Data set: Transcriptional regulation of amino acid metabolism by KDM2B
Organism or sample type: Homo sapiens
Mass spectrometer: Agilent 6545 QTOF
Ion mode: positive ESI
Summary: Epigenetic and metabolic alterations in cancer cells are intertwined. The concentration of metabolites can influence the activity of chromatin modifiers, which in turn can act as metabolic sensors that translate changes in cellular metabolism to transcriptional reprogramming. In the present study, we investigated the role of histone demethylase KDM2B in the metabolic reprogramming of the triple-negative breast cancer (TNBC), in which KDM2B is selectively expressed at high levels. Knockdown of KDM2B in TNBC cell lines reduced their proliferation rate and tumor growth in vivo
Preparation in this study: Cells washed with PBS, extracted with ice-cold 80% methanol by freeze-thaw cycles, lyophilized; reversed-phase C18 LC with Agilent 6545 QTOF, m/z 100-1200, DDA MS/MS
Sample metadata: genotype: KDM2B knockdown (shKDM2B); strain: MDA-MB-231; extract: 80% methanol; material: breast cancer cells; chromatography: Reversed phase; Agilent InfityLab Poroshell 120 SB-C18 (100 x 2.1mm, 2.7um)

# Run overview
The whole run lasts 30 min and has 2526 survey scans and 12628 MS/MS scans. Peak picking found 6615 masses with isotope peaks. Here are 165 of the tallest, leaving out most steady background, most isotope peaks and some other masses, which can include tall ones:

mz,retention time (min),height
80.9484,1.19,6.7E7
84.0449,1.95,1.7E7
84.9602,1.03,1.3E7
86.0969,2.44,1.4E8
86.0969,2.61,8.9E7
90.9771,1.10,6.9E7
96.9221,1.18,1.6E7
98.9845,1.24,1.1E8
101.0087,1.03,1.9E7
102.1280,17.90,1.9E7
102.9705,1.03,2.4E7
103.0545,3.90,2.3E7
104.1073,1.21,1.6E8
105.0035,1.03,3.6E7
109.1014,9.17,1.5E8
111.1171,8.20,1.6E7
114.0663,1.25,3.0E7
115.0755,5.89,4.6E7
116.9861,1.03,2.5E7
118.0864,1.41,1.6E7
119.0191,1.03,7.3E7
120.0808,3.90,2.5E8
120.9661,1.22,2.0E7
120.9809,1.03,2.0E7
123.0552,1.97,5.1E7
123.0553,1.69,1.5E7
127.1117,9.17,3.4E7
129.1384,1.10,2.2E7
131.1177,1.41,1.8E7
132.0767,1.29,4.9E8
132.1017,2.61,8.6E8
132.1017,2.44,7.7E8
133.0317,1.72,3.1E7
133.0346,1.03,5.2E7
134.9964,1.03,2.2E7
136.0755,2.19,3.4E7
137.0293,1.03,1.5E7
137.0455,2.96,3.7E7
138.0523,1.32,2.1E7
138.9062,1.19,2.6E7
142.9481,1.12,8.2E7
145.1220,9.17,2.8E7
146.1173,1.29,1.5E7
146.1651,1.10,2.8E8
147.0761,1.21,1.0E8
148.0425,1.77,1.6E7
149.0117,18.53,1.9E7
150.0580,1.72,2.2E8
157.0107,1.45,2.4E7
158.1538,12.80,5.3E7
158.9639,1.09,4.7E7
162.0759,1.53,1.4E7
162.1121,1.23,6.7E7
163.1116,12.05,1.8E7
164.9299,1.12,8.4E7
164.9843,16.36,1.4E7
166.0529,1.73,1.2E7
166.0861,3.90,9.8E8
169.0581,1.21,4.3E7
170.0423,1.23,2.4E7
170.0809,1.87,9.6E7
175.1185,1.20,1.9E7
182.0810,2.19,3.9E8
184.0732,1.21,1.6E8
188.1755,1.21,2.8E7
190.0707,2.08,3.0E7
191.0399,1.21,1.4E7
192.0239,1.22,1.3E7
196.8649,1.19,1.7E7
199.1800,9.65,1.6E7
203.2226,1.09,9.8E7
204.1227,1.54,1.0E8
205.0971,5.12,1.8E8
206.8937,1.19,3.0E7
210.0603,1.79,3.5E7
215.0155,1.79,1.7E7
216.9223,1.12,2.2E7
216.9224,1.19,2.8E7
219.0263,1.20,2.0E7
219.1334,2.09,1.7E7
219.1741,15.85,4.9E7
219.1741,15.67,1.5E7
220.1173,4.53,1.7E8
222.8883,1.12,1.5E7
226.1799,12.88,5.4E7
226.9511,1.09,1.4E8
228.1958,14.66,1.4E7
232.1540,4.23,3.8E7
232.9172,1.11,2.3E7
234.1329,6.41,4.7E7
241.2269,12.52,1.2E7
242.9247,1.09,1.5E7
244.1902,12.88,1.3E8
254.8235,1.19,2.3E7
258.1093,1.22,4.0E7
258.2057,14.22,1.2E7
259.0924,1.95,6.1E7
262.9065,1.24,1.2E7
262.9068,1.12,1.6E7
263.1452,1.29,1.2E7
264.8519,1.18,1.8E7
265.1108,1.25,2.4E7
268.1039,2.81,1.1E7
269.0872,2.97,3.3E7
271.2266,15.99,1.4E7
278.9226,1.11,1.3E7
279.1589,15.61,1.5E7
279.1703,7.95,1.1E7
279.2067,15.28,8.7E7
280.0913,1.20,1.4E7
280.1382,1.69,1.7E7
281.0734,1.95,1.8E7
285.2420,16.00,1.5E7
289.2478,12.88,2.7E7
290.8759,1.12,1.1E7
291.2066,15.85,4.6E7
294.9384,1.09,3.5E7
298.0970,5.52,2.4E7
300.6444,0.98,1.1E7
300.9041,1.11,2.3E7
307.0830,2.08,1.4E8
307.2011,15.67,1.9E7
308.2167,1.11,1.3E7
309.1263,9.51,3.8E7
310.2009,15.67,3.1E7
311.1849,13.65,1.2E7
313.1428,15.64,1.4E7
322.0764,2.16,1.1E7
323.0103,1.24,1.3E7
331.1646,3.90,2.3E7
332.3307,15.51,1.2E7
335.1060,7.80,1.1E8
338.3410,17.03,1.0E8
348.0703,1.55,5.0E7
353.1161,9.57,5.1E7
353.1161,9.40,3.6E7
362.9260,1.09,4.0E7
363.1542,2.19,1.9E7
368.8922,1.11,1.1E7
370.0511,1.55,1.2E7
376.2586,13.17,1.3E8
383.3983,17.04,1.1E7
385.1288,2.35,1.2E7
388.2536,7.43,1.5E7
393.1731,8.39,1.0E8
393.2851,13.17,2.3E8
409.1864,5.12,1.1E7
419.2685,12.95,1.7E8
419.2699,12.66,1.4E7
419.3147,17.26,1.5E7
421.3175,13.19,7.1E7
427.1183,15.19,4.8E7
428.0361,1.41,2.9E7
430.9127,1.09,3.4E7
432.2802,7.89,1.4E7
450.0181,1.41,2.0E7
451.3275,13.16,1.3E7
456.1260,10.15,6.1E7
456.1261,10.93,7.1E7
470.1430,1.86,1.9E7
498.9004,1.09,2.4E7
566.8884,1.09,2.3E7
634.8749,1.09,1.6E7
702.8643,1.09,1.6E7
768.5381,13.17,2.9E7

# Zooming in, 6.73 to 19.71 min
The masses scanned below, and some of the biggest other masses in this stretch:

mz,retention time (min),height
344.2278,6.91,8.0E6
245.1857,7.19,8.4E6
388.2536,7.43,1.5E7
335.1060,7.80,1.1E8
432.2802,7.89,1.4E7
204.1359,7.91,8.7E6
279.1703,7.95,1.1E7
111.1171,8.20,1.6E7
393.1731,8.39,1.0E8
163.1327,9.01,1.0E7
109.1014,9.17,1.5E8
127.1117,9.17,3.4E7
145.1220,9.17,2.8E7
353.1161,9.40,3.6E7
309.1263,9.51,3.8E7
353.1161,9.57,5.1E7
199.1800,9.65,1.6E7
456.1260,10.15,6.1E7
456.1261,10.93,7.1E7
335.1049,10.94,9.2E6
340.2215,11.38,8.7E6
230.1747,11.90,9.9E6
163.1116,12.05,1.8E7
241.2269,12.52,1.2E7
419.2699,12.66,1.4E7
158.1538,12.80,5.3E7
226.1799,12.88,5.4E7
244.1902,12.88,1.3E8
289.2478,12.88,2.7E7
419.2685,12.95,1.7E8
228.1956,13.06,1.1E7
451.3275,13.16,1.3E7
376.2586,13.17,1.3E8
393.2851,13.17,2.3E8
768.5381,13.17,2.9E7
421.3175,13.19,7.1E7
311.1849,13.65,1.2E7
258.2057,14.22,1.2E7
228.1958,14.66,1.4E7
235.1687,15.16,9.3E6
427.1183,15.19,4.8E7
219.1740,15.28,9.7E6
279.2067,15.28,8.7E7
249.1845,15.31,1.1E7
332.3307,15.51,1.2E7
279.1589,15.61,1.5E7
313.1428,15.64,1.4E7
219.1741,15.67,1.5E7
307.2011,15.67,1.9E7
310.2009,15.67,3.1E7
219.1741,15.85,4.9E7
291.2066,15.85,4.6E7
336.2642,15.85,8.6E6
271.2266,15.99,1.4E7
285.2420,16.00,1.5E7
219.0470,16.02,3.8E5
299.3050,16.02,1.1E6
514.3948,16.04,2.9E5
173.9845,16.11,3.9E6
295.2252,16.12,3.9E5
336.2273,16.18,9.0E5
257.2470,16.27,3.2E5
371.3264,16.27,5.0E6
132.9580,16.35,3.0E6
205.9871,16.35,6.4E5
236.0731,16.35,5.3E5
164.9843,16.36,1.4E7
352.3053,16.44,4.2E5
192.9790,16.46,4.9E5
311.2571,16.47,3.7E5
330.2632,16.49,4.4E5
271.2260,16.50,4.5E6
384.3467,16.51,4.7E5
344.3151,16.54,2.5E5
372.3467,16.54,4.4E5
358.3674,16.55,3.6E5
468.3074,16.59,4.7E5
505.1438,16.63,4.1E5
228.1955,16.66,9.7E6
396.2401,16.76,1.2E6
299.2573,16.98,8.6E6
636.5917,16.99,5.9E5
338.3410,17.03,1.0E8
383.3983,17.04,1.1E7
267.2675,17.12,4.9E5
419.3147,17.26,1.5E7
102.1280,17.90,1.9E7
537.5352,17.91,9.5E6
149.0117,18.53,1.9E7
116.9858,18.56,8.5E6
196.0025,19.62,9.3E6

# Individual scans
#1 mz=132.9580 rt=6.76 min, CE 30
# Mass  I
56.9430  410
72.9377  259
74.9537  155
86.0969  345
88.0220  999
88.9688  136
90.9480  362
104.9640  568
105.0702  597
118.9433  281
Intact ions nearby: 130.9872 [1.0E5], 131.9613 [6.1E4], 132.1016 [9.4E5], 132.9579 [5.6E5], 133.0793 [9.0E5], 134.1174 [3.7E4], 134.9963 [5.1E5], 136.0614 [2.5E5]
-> Reads as inorganic or metal-containing ion. The spectrum may be mixed.

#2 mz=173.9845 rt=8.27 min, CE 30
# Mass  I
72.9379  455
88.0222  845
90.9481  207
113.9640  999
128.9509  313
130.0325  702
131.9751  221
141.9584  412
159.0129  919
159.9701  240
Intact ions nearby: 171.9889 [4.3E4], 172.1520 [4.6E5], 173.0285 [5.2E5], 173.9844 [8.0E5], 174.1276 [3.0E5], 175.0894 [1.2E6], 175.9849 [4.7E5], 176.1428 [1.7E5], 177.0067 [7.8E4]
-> Reads as inorganic or metal-containing ion.

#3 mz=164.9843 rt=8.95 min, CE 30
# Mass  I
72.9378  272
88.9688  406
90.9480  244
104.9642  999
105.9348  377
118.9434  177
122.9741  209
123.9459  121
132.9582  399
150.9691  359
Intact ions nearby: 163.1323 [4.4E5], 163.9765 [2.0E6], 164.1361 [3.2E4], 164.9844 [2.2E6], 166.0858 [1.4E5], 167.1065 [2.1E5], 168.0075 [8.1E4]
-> Reads as inorganic or metal-containing ion.

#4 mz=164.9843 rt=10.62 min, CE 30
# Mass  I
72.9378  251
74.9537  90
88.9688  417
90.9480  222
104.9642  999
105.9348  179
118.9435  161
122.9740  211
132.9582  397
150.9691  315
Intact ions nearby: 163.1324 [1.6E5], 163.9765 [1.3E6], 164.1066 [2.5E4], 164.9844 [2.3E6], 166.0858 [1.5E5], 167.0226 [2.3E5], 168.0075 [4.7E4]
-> Reads as inorganic or metal-containing ion.

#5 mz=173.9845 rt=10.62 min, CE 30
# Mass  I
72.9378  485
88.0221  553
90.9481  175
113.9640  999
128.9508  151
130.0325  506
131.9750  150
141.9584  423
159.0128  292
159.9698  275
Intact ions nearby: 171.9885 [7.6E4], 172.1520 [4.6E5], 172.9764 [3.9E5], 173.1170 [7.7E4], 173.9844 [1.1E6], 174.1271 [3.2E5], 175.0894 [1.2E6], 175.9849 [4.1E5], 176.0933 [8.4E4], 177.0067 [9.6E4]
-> Reads as inorganic or metal-containing ion.

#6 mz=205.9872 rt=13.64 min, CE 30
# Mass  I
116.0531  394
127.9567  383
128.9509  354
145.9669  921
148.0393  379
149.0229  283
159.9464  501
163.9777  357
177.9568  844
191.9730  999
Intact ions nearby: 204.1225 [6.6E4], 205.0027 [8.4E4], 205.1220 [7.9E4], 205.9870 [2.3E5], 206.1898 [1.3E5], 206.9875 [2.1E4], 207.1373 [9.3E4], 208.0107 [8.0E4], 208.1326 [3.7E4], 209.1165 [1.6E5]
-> Reads as inorganic or metal-containing ion.

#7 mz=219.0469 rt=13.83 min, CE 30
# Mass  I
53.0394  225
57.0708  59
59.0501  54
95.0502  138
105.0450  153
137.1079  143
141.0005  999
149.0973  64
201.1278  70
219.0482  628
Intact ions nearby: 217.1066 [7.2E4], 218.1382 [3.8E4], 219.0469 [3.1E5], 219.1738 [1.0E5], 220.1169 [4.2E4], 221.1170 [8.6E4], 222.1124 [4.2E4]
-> Best structure, with high confidence: Diphenylsulfone, O=S(=O)(c1ccccc1)c1ccccc1 (C12H10O2S, [M+H]+). Likely class: Benzene and substituted derivatives.
Peaks:
- 219.0482 = precursor
- 141.0005 = C6H5O2S+ from *S(=O)(=O)c1ccccc1
- 95.0502 = C6H7O+
- 53.0394 = C4H5+
Possible structures for C12H10O2S [M+H]+ (probability):
- Diphenylsulfone, O=S(=O)(c1ccccc1)c1ccccc1, p=0.91
- not listed, p=0.09

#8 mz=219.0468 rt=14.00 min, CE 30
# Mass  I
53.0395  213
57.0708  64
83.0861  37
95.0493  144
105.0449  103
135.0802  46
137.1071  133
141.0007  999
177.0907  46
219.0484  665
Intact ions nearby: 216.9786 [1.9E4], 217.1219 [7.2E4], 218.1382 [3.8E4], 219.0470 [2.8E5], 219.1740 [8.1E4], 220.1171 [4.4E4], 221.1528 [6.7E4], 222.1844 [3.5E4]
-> Best structure, with high confidence: Diphenylsulfone, O=S(=O)(c1ccccc1)c1ccccc1 (C12H10O2S, [M+H]+). Likely class: Benzene and substituted derivatives.
Peaks:
- 219.0484 = precursor
- 141.0007 = C6H5O2S+ from *S(=O)(=O)c1ccccc1
- 95.0493 = C6H7O+
- 53.0395 = C4H5+
Possible structures for C12H10O2S [M+H]+ (probability):
- Diphenylsulfone, O=S(=O)(c1ccccc1)c1ccccc1, p=0.91
- not listed, p=0.09

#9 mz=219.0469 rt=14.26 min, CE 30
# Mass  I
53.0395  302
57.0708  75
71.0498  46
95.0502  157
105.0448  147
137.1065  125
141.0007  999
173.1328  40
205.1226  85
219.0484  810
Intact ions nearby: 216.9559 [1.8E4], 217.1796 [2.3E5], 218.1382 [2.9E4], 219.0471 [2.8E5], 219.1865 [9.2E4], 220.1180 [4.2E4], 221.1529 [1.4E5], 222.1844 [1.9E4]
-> Best structure, with high confidence: Diphenylsulfone, O=S(=O)(c1ccccc1)c1ccccc1 (C12H10O2S, [M+H]+). Likely class: Benzene and substituted derivatives.
Peaks:
- 219.0484 = precursor
- 141.0007 = C6H5O2S+ from *S(=O)(=O)c1ccccc1
- 95.0502 = C6H7O+
- 71.0498 = C4H7O+
- 53.0395 = C4H5+
Possible structures for C12H10O2S [M+H]+ (probability):
- Diphenylsulfone, O=S(=O)(c1ccccc1)c1ccccc1, p=0.91
- not listed, p=0.09

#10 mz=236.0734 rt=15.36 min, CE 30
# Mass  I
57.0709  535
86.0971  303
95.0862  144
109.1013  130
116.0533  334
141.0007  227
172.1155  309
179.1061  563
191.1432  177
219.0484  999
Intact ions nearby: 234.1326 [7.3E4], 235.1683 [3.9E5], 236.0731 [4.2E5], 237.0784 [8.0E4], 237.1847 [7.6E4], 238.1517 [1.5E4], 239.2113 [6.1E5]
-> Best ion formula, uncertain: C12H14NO2S+.
Peaks:
- 219.0484 = C12H11O2S+ (loss of NH3)
- 141.0007 = C6H5O2S+ (loss of C6H9N)
- 95.0862 = C7H11+
- 57.0709 = C4H9+

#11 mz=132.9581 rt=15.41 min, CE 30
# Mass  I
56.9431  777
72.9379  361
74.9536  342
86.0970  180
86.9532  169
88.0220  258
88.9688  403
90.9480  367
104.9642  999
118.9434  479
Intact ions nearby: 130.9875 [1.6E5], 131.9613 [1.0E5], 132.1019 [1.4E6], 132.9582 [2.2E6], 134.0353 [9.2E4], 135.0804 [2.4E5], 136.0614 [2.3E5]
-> Reads as inorganic or metal-containing ion.

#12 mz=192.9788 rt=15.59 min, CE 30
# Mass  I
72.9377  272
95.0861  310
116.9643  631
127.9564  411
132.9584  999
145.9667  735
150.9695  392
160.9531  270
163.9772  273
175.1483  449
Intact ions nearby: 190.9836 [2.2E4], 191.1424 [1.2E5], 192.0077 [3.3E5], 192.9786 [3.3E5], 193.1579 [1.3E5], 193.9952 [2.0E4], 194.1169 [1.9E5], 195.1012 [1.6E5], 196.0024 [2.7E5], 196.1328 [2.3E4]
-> Reads as inorganic or metal-containing ion.

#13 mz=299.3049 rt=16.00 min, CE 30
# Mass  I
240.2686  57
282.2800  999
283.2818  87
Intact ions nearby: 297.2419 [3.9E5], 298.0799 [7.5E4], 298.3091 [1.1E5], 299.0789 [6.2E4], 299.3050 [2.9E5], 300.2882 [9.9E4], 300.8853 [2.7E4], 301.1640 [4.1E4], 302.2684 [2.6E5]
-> Ion formula C18H39N2O+; adduct and structure open.
Peaks:
- 282.2800 = C18H36NO+ (loss of NH3)
- 240.2686 = C16H34N+ (loss of C2H5NO)

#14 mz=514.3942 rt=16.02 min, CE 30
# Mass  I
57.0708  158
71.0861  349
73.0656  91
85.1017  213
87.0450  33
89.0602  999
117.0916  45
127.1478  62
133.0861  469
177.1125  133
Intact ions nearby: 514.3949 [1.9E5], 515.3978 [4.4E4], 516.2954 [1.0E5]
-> Likely formula C25H52O9 ([M+NH4]+, ion C25H56NO9+). Likely class: Organooxygen compounds.
Peaks:
- 177.1125 = C8H17O4+
- 133.0861 = C6H13O3+
- 127.1478 = C9H19+
- 117.0916 = C6H13O2+
- 89.0602 = C4H9O2+
- 85.1017 = C6H13+
- 73.0656 = C4H9O+
- 71.0861 = C5H11+
- 57.0708 = C4H9+
Possible structures for C25H52O9 [M+NH4]+ (probability):
- CCCCCCCCCOCCOCCOCCOCCOCCOCCOCCOCCO, p=0.46
- CC(C)CCCCCCOCCOCCOCCOCCOCCOCCOCCOCCO (in silico), p=0.03
- not listed, p=0.51

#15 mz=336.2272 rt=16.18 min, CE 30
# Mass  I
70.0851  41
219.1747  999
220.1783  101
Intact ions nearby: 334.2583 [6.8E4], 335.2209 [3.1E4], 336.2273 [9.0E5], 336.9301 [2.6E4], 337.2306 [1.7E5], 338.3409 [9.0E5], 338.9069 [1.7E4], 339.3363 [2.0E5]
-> Level 4: C18H29N3O3 | [M+H]+.
Peaks:
- 219.1747 = C15H23O+

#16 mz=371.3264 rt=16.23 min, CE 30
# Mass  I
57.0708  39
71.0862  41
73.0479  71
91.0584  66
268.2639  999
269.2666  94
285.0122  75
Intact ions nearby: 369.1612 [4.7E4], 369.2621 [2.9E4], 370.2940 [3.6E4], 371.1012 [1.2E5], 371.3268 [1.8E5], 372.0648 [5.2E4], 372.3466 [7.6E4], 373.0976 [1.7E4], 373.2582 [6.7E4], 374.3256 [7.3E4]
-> Ion formula C21H43N2O3+; adduct and structure open.
Peaks:
- 268.2639 = C17H34NO+
- 71.0862 = C5H11+

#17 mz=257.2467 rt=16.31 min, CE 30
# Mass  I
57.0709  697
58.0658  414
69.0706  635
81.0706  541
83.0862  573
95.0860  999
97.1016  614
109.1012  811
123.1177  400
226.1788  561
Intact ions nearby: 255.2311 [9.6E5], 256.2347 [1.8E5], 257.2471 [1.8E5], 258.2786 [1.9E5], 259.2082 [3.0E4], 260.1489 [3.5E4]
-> Likely formula C16H32O2 ([M+H]+, ion C16H33O2+).
Peaks:
- 123.1177 = C9H15+
- 109.1012 = C8H13+
- 97.1016 = C7H13+
- 95.0860 = C7H11+
- 83.0862 = C6H11+
- 81.0706 = C6H9+
- 69.0706 = C5H9+
- 57.0709 = C4H9+

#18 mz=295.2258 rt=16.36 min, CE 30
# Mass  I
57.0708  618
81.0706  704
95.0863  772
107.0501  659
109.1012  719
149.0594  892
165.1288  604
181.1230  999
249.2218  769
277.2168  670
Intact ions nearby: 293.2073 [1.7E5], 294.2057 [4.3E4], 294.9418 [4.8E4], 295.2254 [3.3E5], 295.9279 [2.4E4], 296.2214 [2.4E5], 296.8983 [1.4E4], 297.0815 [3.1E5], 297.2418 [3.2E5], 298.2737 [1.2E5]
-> Ion formula C18H31O3+; adduct and structure open.
Peaks:
- 277.2168 = C18H29O2+ (loss of H2O)
- 249.2218 = C17H29O+ (loss of CH2O2)
- 181.1230 = C11H17O2+
- 165.1288 = C11H17O+
- 149.0594 = C9H9O2+
- 109.1012 = C8H13+
- 107.0501 = C7H7O+
- 95.0863 = C7H11+
- 81.0706 = C6H9+
- 57.0708 = C4H9+

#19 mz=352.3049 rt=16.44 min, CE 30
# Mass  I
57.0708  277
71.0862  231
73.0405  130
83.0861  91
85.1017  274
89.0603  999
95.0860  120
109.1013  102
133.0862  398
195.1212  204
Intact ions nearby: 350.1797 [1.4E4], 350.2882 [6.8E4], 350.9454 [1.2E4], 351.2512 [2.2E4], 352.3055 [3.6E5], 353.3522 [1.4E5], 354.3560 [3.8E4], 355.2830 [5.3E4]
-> Likely formula C18H38O5 ([M+NH4]+, ion C18H42NO5+). Likely class: Organooxygen compounds.
Peaks:
- 109.1013 = C8H13+
- 95.0860 = C7H11+
- 85.1017 = C6H13+
- 83.0861 = C6H11+
- 71.0862 = C5H11+
- 57.0708 = C4H9+
Possible structures for C18H38O5 [M+NH4]+ (probability):
- 2-[2-[2-(2-decoxyethoxy)ethoxy]ethoxy]ethanol, CCCCCCCCCCOCCOCCOCCOCCO, p=0.44
- 2-[2-[2-[2-(8-methylnonoxy)ethoxy]ethoxy]ethoxy]ethanol, CC(C)CCCCCCCOCCOCCOCCOCCO, p=0.04
- not listed, p=0.52

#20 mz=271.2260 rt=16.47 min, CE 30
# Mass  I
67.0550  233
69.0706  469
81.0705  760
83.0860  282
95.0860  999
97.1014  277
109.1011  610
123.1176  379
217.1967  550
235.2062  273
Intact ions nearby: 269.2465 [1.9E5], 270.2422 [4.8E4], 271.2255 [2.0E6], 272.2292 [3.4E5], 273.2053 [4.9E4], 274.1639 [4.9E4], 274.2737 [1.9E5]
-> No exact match. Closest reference: 8-hydroxy-8-(3-octyloxiran-2-yl)octanoic acid, CCCCCCCCC1OC1C(O)CCCCCCC(=O)O ([M+H]+ 315.2530), shifted by -44.0262 (-C2H4O). That gives C16H30O3 ([M+H]+). Treat the relationship as a lead only.
Peaks:
- 235.2062 = C16H27O+ (loss of 2 H2O)
- 217.1967 = C16H25+ (loss of 3 H2O)
- 123.1176 = C9H15+
- 109.1011 = C8H13+
- 97.1014 = C7H13+
- 95.0860 = C7H11+
- 83.0860 = C6H11+
- 81.0705 = C6H9+
- 69.0706 = C5H9+
- 67.0550 = C5H7+

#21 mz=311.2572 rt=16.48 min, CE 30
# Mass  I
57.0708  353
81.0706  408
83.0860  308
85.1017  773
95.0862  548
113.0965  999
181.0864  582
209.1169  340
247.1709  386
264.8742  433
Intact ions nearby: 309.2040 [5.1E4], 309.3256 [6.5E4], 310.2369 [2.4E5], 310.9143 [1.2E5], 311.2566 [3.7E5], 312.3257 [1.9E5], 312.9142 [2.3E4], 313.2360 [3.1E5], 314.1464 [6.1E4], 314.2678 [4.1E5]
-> Ion formula C19H35O3+; adduct and structure open.
Peaks:
- 113.0965 = C7H13O+
- 95.0862 = C7H11+
- 85.1017 = C6H13+
- 83.0860 = C6H11+
- 81.0706 = C6H9+
- 57.0708 = C4H9+

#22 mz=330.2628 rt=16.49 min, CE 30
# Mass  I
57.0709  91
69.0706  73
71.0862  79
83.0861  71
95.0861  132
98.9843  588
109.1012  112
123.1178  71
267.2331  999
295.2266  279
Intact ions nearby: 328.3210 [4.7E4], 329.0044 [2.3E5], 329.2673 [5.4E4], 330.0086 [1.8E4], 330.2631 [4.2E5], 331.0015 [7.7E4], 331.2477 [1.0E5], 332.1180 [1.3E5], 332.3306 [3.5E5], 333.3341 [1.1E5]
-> Likely formula C18H32O4 ([M+NH4]+, ion C18H36NO4+).
Peaks:
- 267.2331 = C17H31O2+ (loss of CH5NO2)
- 123.1178 = C9H15+
- 109.1012 = C8H13+
- 95.0861 = C7H11+
- 83.0861 = C6H11+
- 71.0862 = C5H11+
- 69.0706 = C5H9+
- 57.0709 = C4H9+

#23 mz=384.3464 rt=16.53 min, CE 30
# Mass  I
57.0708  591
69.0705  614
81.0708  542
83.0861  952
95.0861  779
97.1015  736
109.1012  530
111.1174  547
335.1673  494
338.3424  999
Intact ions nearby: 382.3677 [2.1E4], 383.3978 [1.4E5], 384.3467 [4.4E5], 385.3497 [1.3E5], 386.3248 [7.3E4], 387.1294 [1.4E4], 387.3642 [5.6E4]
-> Likely formula C23H45NO3 ([M+H]+, ion C23H46NO3+).
Peaks:
- 338.3424 = C22H44NO+ (loss of CH2O2)
- 111.1174 = C8H15+
- 109.1012 = C8H13+
- 97.1015 = C7H13+
- 95.0861 = C7H11+
- 83.0861 = C6H11+
- 81.0708 = C6H9+
- 69.0705 = C5H9+
- 57.0708 = C4H9+
Possible structures for C23H45NO3 [M+H]+ (probability):
- 23-amino-23-oxotricosanoic acid, NC(=O)CCCCCCCCCCCCCCCCCCCCCC(=O)O, p=0.13
- not listed, p=0.87

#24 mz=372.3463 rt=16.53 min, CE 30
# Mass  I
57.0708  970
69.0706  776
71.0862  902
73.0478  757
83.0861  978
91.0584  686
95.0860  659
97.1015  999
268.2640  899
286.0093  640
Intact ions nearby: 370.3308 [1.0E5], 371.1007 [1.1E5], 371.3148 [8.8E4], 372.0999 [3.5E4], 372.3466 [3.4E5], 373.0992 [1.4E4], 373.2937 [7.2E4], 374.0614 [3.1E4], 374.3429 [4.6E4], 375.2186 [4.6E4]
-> Ion formula C22H46NO3+; adduct and structure open.
Peaks:
- 268.2640 = C17H34NO+
- 97.1015 = C7H13+
- 95.0860 = C7H11+
- 83.0861 = C6H11+
- 71.0862 = C5H11+
- 69.0706 = C5H9+
- 57.0708 = C4H9+

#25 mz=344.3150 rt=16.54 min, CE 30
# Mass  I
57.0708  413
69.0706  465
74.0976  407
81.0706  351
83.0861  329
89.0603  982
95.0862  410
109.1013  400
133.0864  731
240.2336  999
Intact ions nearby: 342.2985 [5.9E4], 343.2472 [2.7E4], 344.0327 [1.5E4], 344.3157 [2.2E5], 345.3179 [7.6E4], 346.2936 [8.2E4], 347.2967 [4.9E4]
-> Ion formula C20H42NO3+; adduct and structure open.
Peaks:
- 240.2336 = C15H30NO+
- 109.1013 = C8H13+
- 95.0862 = C7H11+
- 83.0861 = C6H11+
- 81.0706 = C6H9+
- 74.0976 = C4H12N+
- 69.0706 = C5H9+
- 57.0708 = C4H9+

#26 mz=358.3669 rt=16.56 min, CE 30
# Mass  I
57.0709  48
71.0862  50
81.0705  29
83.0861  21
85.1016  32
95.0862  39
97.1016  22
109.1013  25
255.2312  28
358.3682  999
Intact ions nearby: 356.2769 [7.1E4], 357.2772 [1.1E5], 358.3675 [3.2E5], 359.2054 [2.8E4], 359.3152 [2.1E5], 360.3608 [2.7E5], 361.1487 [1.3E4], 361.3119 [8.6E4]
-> Ion formula C22H48NO2+; adduct and structure open. Likely class: Fatty Acyls.
Peaks:
- 358.3682 = precursor
- 109.1013 = C8H13+
- 97.1016 = C7H13+
- 95.0862 = C7H11+
- 85.1016 = C6H13+
- 83.0861 = C6H11+
- 81.0705 = C6H9+
- 71.0862 = C5H11+
- 57.0709 = C4H9+

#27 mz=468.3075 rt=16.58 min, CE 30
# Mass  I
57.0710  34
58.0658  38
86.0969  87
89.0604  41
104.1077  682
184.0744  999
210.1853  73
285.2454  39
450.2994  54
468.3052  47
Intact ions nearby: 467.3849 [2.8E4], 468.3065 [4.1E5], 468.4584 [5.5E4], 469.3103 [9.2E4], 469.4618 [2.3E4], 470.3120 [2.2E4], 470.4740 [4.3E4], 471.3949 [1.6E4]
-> [M+H]+ of LPC 14:0, C22H46NO7P (rule-based lipid annotation). Branching and the place of the chain on the backbone are not determined.
Peaks:
- 468.3052 = precursor
- 450.2994 = C22H45NO6P+ (loss of H2O)
- 210.1853 = C13H24NO+
- 184.0744 = C5H15NO4P+
- 104.1077 = C5H14NO+
- 89.0604 = C4H9O2+
- 86.0969 = C5H12N+

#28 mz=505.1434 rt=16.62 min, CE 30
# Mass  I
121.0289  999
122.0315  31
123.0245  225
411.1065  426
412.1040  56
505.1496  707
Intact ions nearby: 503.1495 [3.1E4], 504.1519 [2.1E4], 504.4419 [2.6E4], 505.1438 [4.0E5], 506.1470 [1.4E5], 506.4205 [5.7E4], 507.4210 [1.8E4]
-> Formula: undetermined. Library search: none.

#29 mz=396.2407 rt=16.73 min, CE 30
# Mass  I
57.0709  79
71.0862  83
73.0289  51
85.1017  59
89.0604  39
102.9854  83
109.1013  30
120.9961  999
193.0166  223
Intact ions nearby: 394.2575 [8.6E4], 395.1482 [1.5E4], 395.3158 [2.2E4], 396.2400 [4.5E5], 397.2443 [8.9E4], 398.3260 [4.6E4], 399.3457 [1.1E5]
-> Likely formula C18H34O6S ([M+NH4]+, ion C18H38NO6S+). Likely class: Carboxylic acids and derivatives.
Peaks:
- 193.0166 = C6H9O5S+
- 120.9961 = C3H5O3S+
- 102.9854 = C3H3O2S+
- 85.1017 = C6H13+
- 73.0289 = C3H5O2+
- 71.0862 = C5H11+
- 57.0709 = C4H9+
Possible structures for C18H34O6S [M+NH4]+ (probability):
- CCCCCCCCCCCCOC(=O)CCS(=O)(=O)CCC(=O)O (in silico), p=0.17
- not listed, p=0.83

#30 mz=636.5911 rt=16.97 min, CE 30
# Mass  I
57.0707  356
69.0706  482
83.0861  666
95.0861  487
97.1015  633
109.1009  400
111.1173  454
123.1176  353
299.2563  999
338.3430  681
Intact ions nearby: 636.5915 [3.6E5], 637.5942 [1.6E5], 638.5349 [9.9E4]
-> By mass alone: 123.1176 C9H15+, 111.1173 C8H15+, 97.1015 C7H13+, 95.0861 C7H11+, 83.0861 C6H11+, 69.0706 C5H9+. Formula: undetermined. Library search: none.

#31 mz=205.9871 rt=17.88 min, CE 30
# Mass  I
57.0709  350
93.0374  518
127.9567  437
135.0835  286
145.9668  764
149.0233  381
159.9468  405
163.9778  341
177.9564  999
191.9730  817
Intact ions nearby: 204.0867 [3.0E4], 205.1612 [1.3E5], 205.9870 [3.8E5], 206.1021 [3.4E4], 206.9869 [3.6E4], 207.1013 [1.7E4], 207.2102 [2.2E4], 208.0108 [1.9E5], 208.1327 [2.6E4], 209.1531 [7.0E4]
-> Reads as inorganic or metal-containing ion.

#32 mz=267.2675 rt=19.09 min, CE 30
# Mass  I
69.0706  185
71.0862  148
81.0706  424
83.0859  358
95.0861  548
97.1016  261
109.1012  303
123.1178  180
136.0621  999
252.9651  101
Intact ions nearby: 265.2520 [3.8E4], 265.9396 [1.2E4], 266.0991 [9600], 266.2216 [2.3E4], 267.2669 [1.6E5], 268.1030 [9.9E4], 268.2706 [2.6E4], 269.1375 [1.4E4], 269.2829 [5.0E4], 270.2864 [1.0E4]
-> Likely formula C18H34O ([M+H]+, ion C18H35O+). Likely class: Fatty Acyls.
Peaks:
- 123.1178 = C9H15+
- 109.1012 = C8H13+
- 97.1016 = C7H13+
- 95.0861 = C7H11+
- 83.0859 = C6H11+
- 81.0706 = C6H9+
- 71.0862 = C5H11+
- 69.0706 = C5H9+

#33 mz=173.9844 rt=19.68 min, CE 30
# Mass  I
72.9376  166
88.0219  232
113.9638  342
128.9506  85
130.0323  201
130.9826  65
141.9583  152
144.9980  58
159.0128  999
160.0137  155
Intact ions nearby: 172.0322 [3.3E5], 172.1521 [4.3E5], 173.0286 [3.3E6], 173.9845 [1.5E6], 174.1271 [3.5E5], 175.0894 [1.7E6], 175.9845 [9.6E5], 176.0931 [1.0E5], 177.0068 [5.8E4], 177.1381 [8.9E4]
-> Reads as inorganic or metal-containing ion.

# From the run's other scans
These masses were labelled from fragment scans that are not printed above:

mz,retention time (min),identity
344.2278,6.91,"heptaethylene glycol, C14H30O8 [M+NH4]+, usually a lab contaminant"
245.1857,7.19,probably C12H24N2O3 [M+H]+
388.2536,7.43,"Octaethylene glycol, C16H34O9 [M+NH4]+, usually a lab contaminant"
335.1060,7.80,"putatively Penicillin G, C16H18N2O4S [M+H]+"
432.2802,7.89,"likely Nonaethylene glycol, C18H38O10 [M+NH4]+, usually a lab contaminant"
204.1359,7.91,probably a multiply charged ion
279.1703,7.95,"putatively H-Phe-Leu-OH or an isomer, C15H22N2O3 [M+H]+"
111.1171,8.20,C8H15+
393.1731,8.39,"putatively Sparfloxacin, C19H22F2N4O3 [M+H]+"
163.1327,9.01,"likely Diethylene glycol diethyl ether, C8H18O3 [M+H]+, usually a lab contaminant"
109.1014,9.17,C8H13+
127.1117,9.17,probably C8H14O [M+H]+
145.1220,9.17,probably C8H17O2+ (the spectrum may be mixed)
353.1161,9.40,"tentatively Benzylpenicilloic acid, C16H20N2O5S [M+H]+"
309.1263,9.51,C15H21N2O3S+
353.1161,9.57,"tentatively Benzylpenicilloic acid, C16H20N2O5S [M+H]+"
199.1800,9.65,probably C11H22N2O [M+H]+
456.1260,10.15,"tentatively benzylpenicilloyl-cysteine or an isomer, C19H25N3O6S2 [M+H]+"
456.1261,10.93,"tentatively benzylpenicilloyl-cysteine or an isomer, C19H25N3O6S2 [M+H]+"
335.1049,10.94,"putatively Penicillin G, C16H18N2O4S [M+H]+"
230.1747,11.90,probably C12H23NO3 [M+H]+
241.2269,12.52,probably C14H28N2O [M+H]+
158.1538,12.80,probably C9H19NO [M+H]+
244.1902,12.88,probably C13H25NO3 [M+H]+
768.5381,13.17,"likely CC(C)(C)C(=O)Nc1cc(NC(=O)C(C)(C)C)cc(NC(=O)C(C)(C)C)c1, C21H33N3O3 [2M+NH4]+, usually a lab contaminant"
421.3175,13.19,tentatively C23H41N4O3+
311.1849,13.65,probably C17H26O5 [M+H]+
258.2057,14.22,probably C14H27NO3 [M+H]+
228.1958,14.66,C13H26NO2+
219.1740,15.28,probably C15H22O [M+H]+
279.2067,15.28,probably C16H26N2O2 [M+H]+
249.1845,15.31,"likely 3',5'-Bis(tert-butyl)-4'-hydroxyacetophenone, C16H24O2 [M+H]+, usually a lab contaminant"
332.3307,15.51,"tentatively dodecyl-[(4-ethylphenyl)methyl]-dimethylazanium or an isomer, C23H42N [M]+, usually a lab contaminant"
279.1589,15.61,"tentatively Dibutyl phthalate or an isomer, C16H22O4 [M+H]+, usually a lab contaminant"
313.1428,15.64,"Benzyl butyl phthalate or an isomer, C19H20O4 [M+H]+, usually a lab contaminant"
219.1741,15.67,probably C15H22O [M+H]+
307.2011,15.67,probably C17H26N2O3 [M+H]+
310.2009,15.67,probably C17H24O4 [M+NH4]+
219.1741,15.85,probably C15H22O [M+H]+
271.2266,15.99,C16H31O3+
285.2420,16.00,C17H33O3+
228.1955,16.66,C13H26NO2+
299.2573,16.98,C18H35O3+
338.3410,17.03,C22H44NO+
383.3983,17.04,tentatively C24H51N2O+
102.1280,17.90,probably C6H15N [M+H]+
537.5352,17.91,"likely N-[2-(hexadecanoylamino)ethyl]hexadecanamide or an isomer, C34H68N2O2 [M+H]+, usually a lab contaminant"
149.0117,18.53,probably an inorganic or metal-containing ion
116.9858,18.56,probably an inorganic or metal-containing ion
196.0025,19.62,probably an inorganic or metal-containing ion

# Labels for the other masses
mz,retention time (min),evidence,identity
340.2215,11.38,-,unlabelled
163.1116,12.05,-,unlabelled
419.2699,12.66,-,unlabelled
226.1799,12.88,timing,probably [M+H-H2O]+ of the molecule that gives 244.1902 (C13H25NO3)
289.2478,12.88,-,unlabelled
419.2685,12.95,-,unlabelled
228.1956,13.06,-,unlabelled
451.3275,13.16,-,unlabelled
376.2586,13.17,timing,"probably [M+H]+ of the molecule that gives 768.5381 (C21H33N3O3), usually a lab contaminant"
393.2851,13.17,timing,"probably [M+NH4]+ of the molecule that gives 768.5381 (C21H33N3O3), usually a lab contaminant"
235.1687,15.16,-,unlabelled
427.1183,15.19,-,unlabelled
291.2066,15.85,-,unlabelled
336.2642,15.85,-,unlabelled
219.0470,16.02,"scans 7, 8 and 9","Diphenylsulfone, C12H10O2S [M+H]+, usually a lab contaminant"
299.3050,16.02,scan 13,C18H39N2O+
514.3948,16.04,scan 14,probably C25H52O9 [M+NH4]+
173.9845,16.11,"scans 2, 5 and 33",probably an inorganic or metal-containing ion
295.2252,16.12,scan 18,C18H31O3+
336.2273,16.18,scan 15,probably C18H29N3O3 [M+H]+
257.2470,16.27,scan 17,probably C16H32O2 [M+H]+
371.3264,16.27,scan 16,C21H43N2O3+
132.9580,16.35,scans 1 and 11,probably an inorganic or metal-containing ion
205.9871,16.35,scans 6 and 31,probably an inorganic or metal-containing ion
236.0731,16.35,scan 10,tentatively C12H14NO2S+
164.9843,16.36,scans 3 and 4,probably an inorganic or metal-containing ion
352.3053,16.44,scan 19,probably C18H38O5 [M+NH4]+
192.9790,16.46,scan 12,probably an inorganic or metal-containing ion
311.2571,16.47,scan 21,C19H35O3+
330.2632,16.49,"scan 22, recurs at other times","probably C18H32O4 [M+NH4]+ (perhaps background, or a peak's tail)"
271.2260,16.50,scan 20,probably C16H30O3 [M+H]+
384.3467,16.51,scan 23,probably C23H45NO3 [M+H]+
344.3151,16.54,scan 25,C20H42NO3+
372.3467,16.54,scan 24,C22H46NO3+
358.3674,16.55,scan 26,C22H48NO2+
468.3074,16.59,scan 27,"LPC 14:0, C22H46NO7P [M+H]+"
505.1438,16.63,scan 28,unlabelled
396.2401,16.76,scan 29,probably C18H34O6S [M+NH4]+
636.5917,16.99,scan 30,unlabelled
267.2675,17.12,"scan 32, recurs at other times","probably C18H34O [M+H]+ (perhaps background, or a peak's tail)"
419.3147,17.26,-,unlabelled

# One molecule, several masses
- At 12.88 min, 2 masses probably come from one molecule, C13H25NO3: 244.1902 [M+H]+ and 226.1799 [M+H-H2O]+.
- At 13.17 min, 3 masses probably come from one molecule, likely CC(C)(C)C(=O)Nc1cc(NC(=O)C(C)(C)C)cc(NC(=O)C(C)(C)C)c1 (C21H33N3O3), usually a lab contaminant: 768.5381 [2M+NH4]+, 376.2586 [M+H]+ and 393.2851 [M+NH4]+.